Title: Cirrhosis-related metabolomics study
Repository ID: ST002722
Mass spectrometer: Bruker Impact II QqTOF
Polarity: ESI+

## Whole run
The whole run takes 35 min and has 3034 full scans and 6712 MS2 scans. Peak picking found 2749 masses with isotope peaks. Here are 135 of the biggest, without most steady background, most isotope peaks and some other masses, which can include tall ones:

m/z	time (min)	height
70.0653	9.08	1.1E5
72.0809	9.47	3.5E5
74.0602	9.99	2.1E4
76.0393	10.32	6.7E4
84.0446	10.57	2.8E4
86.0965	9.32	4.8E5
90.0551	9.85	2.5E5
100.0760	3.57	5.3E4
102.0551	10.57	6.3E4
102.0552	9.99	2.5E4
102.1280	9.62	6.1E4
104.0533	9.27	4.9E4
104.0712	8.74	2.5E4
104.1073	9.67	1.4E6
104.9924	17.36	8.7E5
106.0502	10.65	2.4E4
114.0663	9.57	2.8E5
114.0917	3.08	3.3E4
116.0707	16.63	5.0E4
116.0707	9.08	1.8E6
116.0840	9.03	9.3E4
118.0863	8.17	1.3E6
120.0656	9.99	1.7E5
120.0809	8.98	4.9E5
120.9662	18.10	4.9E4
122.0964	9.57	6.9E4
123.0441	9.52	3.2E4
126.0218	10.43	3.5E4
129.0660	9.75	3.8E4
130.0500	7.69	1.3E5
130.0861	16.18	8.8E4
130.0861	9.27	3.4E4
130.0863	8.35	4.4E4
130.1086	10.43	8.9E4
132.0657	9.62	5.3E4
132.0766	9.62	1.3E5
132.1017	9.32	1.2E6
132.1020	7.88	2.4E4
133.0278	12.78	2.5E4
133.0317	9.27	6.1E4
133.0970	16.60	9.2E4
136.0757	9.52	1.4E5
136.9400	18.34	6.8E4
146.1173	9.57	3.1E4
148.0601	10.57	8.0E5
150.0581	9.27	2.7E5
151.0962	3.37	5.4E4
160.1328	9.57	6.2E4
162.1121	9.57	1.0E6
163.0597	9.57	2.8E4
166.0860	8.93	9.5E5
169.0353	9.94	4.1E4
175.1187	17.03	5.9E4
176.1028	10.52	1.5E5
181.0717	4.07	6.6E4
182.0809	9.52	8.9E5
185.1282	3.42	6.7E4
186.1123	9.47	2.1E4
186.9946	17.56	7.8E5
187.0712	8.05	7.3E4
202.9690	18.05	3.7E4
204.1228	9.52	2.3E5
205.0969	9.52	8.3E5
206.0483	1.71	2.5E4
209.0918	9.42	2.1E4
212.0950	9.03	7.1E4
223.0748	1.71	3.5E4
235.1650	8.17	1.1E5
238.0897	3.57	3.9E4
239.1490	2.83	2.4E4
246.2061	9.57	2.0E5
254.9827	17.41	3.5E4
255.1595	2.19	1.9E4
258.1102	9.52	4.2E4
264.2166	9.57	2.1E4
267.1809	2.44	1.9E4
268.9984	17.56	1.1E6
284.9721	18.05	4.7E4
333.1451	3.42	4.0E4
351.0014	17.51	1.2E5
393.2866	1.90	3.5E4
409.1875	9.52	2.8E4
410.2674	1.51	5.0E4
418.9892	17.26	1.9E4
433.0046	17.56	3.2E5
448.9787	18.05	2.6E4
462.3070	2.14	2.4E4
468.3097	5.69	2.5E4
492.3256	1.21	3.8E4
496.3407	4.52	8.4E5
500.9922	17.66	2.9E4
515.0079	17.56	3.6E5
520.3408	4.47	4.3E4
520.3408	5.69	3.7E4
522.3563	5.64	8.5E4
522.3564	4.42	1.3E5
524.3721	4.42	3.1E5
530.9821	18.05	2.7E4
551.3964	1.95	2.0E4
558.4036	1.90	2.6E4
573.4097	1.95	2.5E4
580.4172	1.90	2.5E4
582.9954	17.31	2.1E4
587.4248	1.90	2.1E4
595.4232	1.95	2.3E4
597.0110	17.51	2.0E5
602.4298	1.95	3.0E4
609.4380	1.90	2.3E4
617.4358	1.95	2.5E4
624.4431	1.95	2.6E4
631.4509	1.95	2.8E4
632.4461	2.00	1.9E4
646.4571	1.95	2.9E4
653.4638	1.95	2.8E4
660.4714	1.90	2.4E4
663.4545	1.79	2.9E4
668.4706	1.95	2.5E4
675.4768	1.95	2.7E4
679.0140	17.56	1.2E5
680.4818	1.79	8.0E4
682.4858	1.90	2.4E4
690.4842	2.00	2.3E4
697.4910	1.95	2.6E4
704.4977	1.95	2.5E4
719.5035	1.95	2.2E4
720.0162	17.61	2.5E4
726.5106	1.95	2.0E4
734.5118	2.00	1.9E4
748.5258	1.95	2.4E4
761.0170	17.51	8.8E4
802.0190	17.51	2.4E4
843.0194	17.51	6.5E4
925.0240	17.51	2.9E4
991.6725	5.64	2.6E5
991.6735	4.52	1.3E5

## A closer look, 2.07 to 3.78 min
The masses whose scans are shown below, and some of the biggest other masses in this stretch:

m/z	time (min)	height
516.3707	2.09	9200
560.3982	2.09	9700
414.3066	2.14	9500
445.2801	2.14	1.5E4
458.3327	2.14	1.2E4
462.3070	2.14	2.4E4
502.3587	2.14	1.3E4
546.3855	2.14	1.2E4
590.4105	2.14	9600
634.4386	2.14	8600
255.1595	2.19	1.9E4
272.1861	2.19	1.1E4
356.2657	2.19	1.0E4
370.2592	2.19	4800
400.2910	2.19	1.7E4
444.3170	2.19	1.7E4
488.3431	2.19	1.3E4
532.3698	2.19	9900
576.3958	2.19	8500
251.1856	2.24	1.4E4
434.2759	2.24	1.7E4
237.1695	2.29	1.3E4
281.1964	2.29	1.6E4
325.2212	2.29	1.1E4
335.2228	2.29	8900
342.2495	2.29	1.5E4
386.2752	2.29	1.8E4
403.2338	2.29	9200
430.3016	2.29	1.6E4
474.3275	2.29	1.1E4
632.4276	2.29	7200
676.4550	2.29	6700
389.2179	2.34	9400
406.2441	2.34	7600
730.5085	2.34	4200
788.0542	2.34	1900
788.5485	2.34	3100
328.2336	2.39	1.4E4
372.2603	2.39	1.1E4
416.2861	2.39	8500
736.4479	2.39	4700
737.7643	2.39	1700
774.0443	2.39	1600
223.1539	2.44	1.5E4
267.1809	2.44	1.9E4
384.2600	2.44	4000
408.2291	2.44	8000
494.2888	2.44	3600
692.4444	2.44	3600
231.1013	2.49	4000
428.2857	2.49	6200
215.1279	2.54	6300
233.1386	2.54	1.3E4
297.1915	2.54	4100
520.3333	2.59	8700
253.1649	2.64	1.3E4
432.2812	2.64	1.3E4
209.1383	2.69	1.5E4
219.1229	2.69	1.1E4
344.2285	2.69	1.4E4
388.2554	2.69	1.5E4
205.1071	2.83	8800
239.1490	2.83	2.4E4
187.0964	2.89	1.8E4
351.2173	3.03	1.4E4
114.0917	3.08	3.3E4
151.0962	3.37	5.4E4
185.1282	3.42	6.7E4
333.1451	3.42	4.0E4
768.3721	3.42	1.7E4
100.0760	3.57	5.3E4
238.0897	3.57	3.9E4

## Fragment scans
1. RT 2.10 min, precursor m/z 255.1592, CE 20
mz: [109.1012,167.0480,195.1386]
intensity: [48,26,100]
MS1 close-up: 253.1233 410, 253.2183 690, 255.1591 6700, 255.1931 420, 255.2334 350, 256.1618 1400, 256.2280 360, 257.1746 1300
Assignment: Tentative composition C14H23O4+. (p = 0.82).
Assigned peaks:
  109.1012: C8H13+
  195.1386: C12H19O2+ (C2H4O2 lost)

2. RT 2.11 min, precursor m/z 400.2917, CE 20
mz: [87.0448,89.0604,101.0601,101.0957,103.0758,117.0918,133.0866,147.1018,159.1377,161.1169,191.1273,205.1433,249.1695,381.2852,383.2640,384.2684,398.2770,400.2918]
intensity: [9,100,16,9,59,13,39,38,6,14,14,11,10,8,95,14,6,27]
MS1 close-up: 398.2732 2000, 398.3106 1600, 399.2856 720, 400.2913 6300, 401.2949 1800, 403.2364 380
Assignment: Likely formula C18H38O8 ([M+NH4]+, ion C18H42NO8+). (p = 0.84).
Assigned peaks:
  87.0448: C4H7O2+
  89.0604: C4H9O2+
  101.0601: C5H9O2+
  101.0957: C6H13O+
  103.0758: C5H11O2+
  117.0918: C6H13O2+
  133.0866: C6H13O3+
  147.1018: C7H15O3+
  159.1377: C9H19O2+
  161.1169: C8H17O3+
  191.1273: C9H19O4+
  205.1433: C10H21O4+
  383.2640: C18H39O8+ (NH3 lost)
  400.2918: C18H42NO8+ precursor

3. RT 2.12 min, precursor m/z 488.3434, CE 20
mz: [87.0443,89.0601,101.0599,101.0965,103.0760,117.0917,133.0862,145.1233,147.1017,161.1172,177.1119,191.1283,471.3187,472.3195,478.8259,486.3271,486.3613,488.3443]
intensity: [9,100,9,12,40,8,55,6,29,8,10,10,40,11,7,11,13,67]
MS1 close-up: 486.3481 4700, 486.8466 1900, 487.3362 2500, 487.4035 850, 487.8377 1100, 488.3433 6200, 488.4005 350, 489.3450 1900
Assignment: Likely formula C22H46O10 ([M+NH4]+, ion C22H50NO10+). (p = 0.89).
Assigned peaks:
  87.0443: C4H7O2+
  89.0601: C4H9O2+
  101.0599: C5H9O2+
  101.0965: C6H13O+
  103.0760: C5H11O2+
  117.0917: C6H13O2+
  133.0862: C6H13O3+
  145.1233: C8H17O2+
  147.1017: C7H15O3+
  161.1172: C8H17O3+
  177.1119: C8H17O4+
  191.1283: C9H19O4+
  471.3187: C22H47O10+ (NH3 lost)
  488.3443: C22H50NO10+ precursor

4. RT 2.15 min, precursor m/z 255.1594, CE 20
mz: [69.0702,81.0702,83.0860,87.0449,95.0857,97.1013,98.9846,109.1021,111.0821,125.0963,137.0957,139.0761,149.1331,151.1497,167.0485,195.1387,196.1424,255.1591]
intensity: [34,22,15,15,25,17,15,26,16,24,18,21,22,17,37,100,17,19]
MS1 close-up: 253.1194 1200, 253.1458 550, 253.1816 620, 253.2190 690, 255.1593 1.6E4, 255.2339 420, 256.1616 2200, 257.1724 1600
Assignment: Likely formula C14H22O4 ([M+H]+, ion C14H23O4+). This ion alone may not settle the call. (p = 0.87).
Assigned peaks:
  69.0702: C5H9+
  81.0702: C6H9+
  83.0860: C6H11+
  87.0449: C4H7O2+
  95.0857: C7H11+
  97.1013: C7H13+
  109.1021: C8H13+
  111.0821: C7H11O+
  125.0963: C8H13O+
  137.0957: C9H13O+
  139.0761: C8H11O2+
  149.1331: C11H17+
  151.1497: C11H19+
  195.1387: C12H19O2+ (C2H4O2 lost)
  255.1591: C14H23O4+ precursor

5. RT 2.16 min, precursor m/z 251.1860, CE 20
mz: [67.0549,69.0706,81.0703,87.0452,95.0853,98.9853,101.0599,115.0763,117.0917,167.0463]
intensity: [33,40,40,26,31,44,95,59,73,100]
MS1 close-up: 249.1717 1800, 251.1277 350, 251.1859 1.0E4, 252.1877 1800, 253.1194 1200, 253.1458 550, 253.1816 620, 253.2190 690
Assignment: Tentative composition C12H27O5+. The call may need more than this one scan. (p = 0.64).
Chance of each structure for C12H26O5 [M+H]+:
  0.19 Tetraethyleneglycol monobutyl ether, CCCCOCCOCCOCCOCCO
  0.81 other
Assigned peaks:
  67.0549: C5H7+
  69.0706: C5H9+
  81.0703: C6H9+
  87.0452: C4H7O2+
  95.0853: C7H11+
  101.0599: C5H9O2+
  115.0763: C6H11O2+
  117.0917: C6H13O2+

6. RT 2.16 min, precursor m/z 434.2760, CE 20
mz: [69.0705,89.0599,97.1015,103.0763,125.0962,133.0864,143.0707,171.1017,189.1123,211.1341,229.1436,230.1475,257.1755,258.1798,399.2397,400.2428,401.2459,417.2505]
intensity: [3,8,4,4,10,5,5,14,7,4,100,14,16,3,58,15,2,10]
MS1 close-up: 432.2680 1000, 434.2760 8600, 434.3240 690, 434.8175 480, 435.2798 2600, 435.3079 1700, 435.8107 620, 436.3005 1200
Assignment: Likely formula C21H36O8 ([M+NH4]+, ion C21H40NO8+). (p = 0.99).
Chance of each structure for C21H36O8 [M+NH4]+:
  0.07 9-[2-(8-carboxyoctanoyloxy)propoxy]-9-oxononanoic acid, CC(COC(=O)CCCCCCCC(=O)O)OC(=O)CCCCCCCC(=O)O
  0.05 CC(C)(COC(=O)CCCCCCCC(=O)O)COC(=O)CCCCCC(=O)O (in silico)
  0.88 other
Assigned peaks:
  89.0599: C4H9O2+
  103.0763: C5H11O2+
  125.0962: C8H13O+
  133.0864: C6H13O3+
  143.0707: C7H11O3+
  171.1017: C9H15O3+
  189.1123: C9H17O4+
  211.1341: C12H19O3+
  229.1436: C12H21O4+
  257.1755: C14H25O4+
  399.2397: C21H35O7+ (H2O + NH3 lost)
  417.2505: C21H37O8+ (NH3 lost)

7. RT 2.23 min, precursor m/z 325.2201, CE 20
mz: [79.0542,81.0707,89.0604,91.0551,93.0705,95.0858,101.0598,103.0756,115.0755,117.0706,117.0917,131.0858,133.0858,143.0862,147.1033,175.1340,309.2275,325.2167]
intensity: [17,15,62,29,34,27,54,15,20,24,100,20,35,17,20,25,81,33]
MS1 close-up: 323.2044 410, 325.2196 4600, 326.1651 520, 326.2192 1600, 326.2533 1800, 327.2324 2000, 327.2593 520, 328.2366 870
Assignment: Likely formula C15H32O7 ([M+H]+, ion C15H33O7+). This ion alone may not settle the call. (p = 0.82).
Assigned peaks:
  79.0542: C6H7+
  81.0707: C6H9+
  89.0604: C4H9O2+
  91.0551: C7H7+
  93.0705: C7H9+
  95.0858: C7H11+
  101.0598: C5H9O2+
  103.0756: C5H11O2+
  115.0755: C6H11O2+
  117.0706: C9H9+
  117.0917: C6H13O2+
  131.0858: C10H11+
  133.0858: C6H13O3+
  143.0862: C11H11+
  147.1033: C7H15O3+
  175.1340: C9H19O3+

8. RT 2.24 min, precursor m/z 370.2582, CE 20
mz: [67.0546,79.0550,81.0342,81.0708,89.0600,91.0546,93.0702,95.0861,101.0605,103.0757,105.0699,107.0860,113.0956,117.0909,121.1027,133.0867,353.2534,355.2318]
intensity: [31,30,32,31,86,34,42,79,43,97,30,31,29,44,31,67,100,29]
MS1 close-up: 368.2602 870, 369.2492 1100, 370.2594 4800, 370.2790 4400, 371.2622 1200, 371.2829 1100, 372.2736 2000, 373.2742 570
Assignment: Tentative composition C20H36NO5+. (p = 0.53).
Assigned peaks:
  67.0546: C5H7+
  79.0550: C6H7+
  81.0342: C5H5O+
  81.0708: C6H9+
  91.0546: C7H7+
  93.0702: C7H9+
  95.0861: C7H11+
  101.0605: C5H9O2+
  103.0757: C5H11O2+
  105.0699: C8H9+
  107.0860: C8H11+
  113.0956: C7H13O+
  117.0909: C6H13O2+
  121.1027: C9H13+

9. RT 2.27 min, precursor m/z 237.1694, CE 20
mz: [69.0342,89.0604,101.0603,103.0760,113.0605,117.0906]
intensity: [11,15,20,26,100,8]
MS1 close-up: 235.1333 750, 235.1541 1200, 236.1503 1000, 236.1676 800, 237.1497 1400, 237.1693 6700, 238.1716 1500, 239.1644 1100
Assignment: Tentative composition C11H25O5+. (p = 0.53).
Assigned peaks:
  69.0342: C4H5O+
  89.0604: C4H9O2+
  101.0603: C5H9O2+
  103.0760: C5H11O2+
  113.0605: C6H9O2+
  117.0906: C6H13O2+

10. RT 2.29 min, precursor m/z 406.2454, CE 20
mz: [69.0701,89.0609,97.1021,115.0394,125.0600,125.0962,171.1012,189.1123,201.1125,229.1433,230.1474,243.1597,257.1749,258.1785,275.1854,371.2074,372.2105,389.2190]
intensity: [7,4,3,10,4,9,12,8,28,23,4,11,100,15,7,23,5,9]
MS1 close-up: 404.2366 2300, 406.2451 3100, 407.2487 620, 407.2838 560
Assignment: Tentative composition C19H36NO8+. (p = 0.59).
Chance of each structure for C19H32O8 [M+NH4]+:
  0.20 CC(C)(COC(=O)CCCCCCCC(=O)O)COC(=O)CCCC(=O)O (in silico)
  0.80 other
Assigned peaks:
  69.0701: C5H9+
  89.0609: C4H9O2+
  115.0394: C5H7O3+
  125.0962: C8H13O+
  171.1012: C9H15O3+
  189.1123: C9H17O4+
  201.1125: C10H17O4+
  229.1433: C12H21O4+
  243.1597: C13H23O4+
  257.1749: C14H25O4+
  275.1854: C14H27O5+
  371.2074: C19H31O7+ (H2O + NH3 lost)
  389.2190: C19H33O8+ (NH3 lost)

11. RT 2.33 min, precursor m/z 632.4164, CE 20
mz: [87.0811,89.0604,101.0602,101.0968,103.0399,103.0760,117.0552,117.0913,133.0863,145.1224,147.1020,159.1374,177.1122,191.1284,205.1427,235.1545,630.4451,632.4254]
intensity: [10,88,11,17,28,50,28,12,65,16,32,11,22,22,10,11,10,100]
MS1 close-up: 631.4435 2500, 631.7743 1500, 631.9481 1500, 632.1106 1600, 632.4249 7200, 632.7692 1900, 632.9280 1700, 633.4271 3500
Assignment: By mass alone: 89.0604 C4H9O2+. Commonly read as 89.0604 (polyethylene glycol unit), though other structures fit. Tentative formulas, best first: C36H58NO8+ 0.10.

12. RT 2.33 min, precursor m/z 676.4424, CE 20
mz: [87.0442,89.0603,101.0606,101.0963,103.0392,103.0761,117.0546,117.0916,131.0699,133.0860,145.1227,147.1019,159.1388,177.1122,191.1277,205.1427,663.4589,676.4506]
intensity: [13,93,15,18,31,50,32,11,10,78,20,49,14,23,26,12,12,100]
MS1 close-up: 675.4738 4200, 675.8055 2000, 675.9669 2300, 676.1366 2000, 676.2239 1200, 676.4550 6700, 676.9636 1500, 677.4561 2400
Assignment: By mass alone: 117.0546 C5H9O3+, 89.0603 C4H9O2+, 87.0442 C4H7O2+. Commonly read as 89.0603 (polyethylene glycol unit), though other structures fit. Tentative formulas, best first: C38H62NO9+ 0.10.

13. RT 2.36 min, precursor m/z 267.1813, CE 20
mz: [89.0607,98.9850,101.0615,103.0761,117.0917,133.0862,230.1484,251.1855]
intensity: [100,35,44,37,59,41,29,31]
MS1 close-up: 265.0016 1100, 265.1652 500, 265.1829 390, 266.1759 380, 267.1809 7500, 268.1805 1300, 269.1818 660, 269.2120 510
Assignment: Likely formula C12H26O6 ([M+H]+, ion C12H27O6+). (p = 0.76).
Assigned peaks:
  89.0607: C4H9O2+
  101.0615: C5H9O2+
  103.0761: C5H11O2+
  117.0917: C6H13O2+
  133.0862: C6H13O3+

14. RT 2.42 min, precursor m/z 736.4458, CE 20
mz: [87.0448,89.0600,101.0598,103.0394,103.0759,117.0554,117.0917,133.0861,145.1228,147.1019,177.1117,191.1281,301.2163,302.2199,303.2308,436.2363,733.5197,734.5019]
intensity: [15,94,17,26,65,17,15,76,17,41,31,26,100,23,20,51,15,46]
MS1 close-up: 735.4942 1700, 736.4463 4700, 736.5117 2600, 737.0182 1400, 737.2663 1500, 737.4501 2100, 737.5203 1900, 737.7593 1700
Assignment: By mass alone: 89.0600 C4H9O2+, 87.0448 C4H7O2+. Commonly read as 89.0600 (polyethylene glycol unit), though other structures fit. Tentative formulas, best first: C36H66NO14+ 0.19; C43H62NO9+ 0.09. The spectrum may be mixed.

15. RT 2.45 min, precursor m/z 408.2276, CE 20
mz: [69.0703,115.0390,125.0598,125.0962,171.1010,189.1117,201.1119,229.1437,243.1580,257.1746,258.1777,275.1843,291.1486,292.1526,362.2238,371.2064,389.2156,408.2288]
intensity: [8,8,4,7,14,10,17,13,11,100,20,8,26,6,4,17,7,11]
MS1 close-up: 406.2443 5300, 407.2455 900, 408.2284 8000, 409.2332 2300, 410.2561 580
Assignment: By mass alone: 69.0703 C5H9+. Tentative formulas, best first: C22H35NO4P+ 0.11.

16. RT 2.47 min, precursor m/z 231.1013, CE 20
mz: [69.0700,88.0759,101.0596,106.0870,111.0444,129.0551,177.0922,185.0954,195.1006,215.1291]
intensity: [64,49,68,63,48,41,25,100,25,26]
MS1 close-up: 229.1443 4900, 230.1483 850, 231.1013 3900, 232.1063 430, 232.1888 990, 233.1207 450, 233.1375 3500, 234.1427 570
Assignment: Tentative composition C14H15O3+. (p = 0.70).
Assigned peaks:
  69.0700: C5H9+
  101.0596: C5H9O2+
  111.0444: C6H7O2+
  129.0551: C6H9O3+
  177.0922: C11H13O2+ (C3H2O lost)
  185.0954: C13H13O+ (CH2O2 lost)

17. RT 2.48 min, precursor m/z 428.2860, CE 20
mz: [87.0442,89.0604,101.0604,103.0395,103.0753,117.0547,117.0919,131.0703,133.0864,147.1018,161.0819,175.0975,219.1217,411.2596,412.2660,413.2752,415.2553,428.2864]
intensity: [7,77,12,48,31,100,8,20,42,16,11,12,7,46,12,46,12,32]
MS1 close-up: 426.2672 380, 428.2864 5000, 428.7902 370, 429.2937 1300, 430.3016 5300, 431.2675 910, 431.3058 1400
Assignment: Precursor loses NH3 to 411.2596. By mass alone: 89.0604 C4H9O2+, 87.0442 C4H7O2+. Commonly read as 89.0604 (polyethylene glycol unit), though other structures fit. Tentative formulas, best first: C19H42NO9+ 0.47.

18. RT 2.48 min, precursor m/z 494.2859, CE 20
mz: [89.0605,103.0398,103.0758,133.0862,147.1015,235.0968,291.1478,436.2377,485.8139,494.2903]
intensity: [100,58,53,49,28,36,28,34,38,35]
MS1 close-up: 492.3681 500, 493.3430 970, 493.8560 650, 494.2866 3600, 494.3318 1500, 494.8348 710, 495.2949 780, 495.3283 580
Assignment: Tentative composition C23H45NO8P+. The call may need more than this one scan. (p = 0.53).
Assigned peaks:
  89.0605: C4H9O2+
  103.0398: C4H7O3+
  103.0758: C5H11O2+
  133.0862: C6H13O3+
  147.1015: C7H15O3+
  235.0968: C13H15O4+
  494.2903: C23H45NO8P+ precursor

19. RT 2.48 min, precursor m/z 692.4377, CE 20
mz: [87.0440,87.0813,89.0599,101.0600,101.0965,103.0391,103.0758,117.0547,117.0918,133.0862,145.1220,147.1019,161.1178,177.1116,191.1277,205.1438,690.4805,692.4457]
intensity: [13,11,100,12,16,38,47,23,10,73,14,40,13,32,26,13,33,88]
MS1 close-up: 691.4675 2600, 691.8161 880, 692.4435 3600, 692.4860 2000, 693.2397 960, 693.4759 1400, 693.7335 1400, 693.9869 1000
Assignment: By mass alone: 117.0547 C5H9O3+, 89.0599 C4H9O2+, 87.0440 C4H7O2+. Commonly read as 89.0599 (polyethylene glycol unit), though other structures fit. The spectrum may be mixed.

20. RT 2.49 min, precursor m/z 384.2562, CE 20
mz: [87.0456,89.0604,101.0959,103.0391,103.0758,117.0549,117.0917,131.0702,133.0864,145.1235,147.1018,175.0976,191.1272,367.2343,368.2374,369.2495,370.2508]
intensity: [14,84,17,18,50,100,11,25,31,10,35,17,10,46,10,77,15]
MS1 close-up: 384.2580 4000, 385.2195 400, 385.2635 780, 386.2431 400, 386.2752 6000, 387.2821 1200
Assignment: By mass alone: 89.0604 C4H9O2+, 87.0456 C4H7O2+. Commonly read as 89.0604 (polyethylene glycol unit), though other structures fit.

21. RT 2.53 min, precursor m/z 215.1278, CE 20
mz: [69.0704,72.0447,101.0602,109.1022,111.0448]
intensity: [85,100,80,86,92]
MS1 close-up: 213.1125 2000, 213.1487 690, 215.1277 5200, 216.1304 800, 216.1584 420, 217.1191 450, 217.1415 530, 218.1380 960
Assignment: Likely formula C11H18O4 ([M+H]+, ion C11H19O4+). A better scan would help confirm this. (p = 0.83).
Chance of each structure for C11H18O4 [M+H]+:
  0.17 3,3-dimethyl-1,5-dioxacycloundecane-6,11-dione, CC1(C)COC(=O)CCCCC(=O)OC1
  0.13 1,7-dioxacyclotridecane-8,13-dione, O=C1CCCCC(=O)OCCCCCO1
  0.70 other
Assigned peaks:
  69.0704: C5H9+
  101.0602: C5H9O2+
  109.1022: C8H13+
  111.0448: C6H7O2+

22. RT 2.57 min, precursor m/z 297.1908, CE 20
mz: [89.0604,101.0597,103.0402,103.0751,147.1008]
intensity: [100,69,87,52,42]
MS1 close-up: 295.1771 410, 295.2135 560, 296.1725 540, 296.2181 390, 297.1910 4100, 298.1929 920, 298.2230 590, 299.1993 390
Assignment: Likely formula C13H28O7 ([M+H]+, ion C13H29O7+). (p = 0.90).
Chance of each structure for C13H28O7 [M+H]+:
  0.43 hexaethylene glycol monomethyl ether, COCCOCCOCCOCCOCCOCCO
  0.04 OCCOCCOCCCOCCOCCOCCO (in silico)
  0.53 other
Assigned peaks:
  89.0604: C4H9O2+
  101.0597: C5H9O2+
  103.0402: C4H7O3+
  103.0751: C5H11O2+
  147.1008: C7H15O3+

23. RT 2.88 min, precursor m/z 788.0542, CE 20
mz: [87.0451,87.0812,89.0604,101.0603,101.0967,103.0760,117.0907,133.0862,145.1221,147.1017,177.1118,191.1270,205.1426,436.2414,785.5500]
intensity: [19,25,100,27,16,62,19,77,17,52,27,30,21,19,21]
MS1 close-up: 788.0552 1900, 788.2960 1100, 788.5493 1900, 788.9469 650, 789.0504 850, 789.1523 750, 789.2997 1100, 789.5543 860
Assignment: By mass alone: 89.0604 C4H9O2+, 87.0451 C4H7O2+. Commonly read as 89.0604 (polyethylene glycol unit), though other structures fit. The spectrum may be mixed.

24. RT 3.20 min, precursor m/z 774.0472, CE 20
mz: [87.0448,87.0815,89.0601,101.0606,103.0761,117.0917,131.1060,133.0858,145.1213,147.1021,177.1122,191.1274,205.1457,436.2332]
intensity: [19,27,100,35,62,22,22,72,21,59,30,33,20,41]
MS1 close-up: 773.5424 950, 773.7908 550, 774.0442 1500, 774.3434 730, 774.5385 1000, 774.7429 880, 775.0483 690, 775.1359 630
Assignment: By mass alone: 89.0601 C4H9O2+, 87.0448 C4H7O2+. Commonly read as 89.0601 (polyethylene glycol unit), though other structures fit. The spectrum may be mixed.

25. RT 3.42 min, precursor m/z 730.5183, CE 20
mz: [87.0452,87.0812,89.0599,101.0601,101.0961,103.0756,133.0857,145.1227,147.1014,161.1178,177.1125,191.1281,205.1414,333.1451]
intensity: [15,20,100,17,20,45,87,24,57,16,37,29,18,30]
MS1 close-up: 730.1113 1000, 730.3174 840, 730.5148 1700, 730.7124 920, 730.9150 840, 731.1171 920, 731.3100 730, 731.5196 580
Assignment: By mass alone: 89.0599 C4H9O2+, 87.0452 C4H7O2+. Commonly read as 89.0599 (polyethylene glycol unit), though other structures fit. The spectrum may be mixed.

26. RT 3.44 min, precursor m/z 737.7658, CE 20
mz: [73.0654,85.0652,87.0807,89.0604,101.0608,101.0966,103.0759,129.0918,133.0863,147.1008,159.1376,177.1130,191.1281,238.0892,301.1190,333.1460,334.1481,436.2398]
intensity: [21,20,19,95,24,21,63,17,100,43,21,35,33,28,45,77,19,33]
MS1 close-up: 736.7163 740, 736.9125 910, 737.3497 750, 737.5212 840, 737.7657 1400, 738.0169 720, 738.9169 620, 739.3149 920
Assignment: By mass alone: 89.0604 C4H9O2+. Commonly read as 89.0604 (polyethylene glycol unit), though other structures fit. The spectrum may be mixed.

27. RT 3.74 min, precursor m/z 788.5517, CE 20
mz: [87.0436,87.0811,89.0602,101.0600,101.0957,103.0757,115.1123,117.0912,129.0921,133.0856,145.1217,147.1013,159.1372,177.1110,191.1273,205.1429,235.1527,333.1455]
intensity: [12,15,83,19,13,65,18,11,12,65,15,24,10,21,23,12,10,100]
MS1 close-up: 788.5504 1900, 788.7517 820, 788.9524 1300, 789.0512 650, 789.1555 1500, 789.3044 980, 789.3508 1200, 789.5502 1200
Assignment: By mass alone: 89.0602 C4H9O2+, 87.0436 C4H7O2+. Commonly read as 89.0602 (polyethylene glycol unit), though other structures fit. The spectrum may be mixed.

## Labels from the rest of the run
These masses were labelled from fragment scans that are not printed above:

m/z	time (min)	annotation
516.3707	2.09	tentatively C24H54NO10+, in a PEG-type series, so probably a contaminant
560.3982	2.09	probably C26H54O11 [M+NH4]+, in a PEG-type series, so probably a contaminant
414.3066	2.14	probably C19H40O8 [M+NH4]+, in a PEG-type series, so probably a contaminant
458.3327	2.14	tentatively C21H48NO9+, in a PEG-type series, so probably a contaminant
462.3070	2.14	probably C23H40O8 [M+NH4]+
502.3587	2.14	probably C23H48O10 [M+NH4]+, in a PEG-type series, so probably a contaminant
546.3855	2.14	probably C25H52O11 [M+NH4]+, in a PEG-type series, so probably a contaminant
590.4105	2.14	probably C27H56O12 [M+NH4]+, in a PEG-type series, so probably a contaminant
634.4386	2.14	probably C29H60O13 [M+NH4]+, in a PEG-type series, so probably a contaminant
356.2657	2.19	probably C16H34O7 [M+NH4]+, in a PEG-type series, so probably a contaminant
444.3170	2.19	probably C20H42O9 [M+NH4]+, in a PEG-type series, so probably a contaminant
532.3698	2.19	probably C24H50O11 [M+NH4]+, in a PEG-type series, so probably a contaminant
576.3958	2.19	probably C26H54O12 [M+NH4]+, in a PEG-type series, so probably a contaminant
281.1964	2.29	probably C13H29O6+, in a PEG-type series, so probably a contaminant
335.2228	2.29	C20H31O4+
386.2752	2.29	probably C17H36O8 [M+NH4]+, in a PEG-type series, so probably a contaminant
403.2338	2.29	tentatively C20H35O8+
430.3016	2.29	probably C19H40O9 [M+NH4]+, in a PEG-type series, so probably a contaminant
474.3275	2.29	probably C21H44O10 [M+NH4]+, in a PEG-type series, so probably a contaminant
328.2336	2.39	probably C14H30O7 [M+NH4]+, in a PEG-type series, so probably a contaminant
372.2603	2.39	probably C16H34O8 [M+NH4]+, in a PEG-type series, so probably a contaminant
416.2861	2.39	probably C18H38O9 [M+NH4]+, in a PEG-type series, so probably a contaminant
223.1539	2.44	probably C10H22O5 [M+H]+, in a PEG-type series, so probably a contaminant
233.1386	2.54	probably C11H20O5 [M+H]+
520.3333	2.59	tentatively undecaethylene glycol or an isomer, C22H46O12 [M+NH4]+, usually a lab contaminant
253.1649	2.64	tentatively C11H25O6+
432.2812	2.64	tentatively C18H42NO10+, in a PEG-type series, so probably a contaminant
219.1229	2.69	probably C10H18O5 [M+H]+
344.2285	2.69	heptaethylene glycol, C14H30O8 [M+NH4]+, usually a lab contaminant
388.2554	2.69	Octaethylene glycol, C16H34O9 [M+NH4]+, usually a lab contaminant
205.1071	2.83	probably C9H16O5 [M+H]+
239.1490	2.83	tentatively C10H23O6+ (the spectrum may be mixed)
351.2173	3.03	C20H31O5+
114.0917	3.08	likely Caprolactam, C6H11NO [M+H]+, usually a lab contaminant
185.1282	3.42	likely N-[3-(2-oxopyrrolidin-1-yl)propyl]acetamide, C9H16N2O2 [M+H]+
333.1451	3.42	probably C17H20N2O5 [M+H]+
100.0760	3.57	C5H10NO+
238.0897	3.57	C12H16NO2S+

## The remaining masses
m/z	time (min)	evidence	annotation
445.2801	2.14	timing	probably [M+H]+ of the molecule that gives 462.3070 (C23H40O8)
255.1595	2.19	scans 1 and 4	probably C14H22O4 [M+H]+
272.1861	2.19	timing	probably [M+NH4]+ of the molecule that gives 255.1595 (C14H22O4)
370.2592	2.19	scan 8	tentatively C20H36NO5+
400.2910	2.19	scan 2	probably C18H38O8 [M+NH4]+, in a PEG-type series, so probably a contaminant
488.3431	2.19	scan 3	probably C22H46O10 [M+NH4]+, in a PEG-type series, so probably a contaminant
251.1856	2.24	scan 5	tentatively C12H27O5+, in a PEG-type series, so probably a contaminant
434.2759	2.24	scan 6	probably C21H36O8 [M+NH4]+
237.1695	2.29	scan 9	tentatively C11H25O5+, in a PEG-type series, so probably a contaminant
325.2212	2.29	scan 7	probably C15H32O7 [M+H]+, in a PEG-type series, so probably a contaminant
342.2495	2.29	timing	probably [M+NH4]+ of the molecule that gives 325.2212 (C15H32O7), in a PEG-type series, so probably a contaminant
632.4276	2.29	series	probably an ethoxylated polymer, in a series 44.026 Da apart in neutral mass
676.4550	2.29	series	probably an ethoxylated polymer, in a series 44.026 Da apart in neutral mass
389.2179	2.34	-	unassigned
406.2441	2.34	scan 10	tentatively C19H36NO8+
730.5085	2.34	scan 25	unassigned
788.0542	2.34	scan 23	unassigned
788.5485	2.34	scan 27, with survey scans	probably an isotope peak of 788.0542
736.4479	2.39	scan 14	unassigned
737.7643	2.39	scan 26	unassigned
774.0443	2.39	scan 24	unassigned
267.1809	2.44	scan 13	probably C12H26O6 [M+H]+, in a PEG-type series, so probably a contaminant
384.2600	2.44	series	probably an ethoxylated polymer, in a series 44.026 Da apart in neutral mass
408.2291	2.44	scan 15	unassigned
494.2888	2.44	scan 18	tentatively C23H45NO8P+
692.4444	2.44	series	probably an ethoxylated polymer, in a series 44.026 Da apart in neutral mass
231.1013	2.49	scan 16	tentatively C14H15O3+
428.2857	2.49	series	probably an ethoxylated polymer, in a series 44.026 Da apart in neutral mass
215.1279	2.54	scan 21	probably C11H18O4 [M+H]+
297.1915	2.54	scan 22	probably C13H28O7 [M+H]+
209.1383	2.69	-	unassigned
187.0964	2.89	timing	probably [M+H-H2O]+ of the molecule that gives 205.1071 (C9H16O5)
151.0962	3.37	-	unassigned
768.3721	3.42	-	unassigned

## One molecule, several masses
- At 2.14 min, 2 masses probably come from one molecule, C23H40O8: 462.3070 [M+NH4]+ and 445.2801 [M+H]+.
- At 2.19 min, 2 masses probably come from one molecule, C14H22O4: 255.1595 [M+H]+ and 272.1861 [M+NH4]+.
- At 2.29 min, 2 masses probably come from one molecule, C15H32O7, in a PEG-type series, so probably a contaminant: 325.2212 [M+H]+ and 342.2495 [M+NH4]+.
- At 2.83 min, 2 masses probably come from one molecule, C9H16O5: 205.1071 [M+H]+ and 187.0964 [M+H-H2O]+.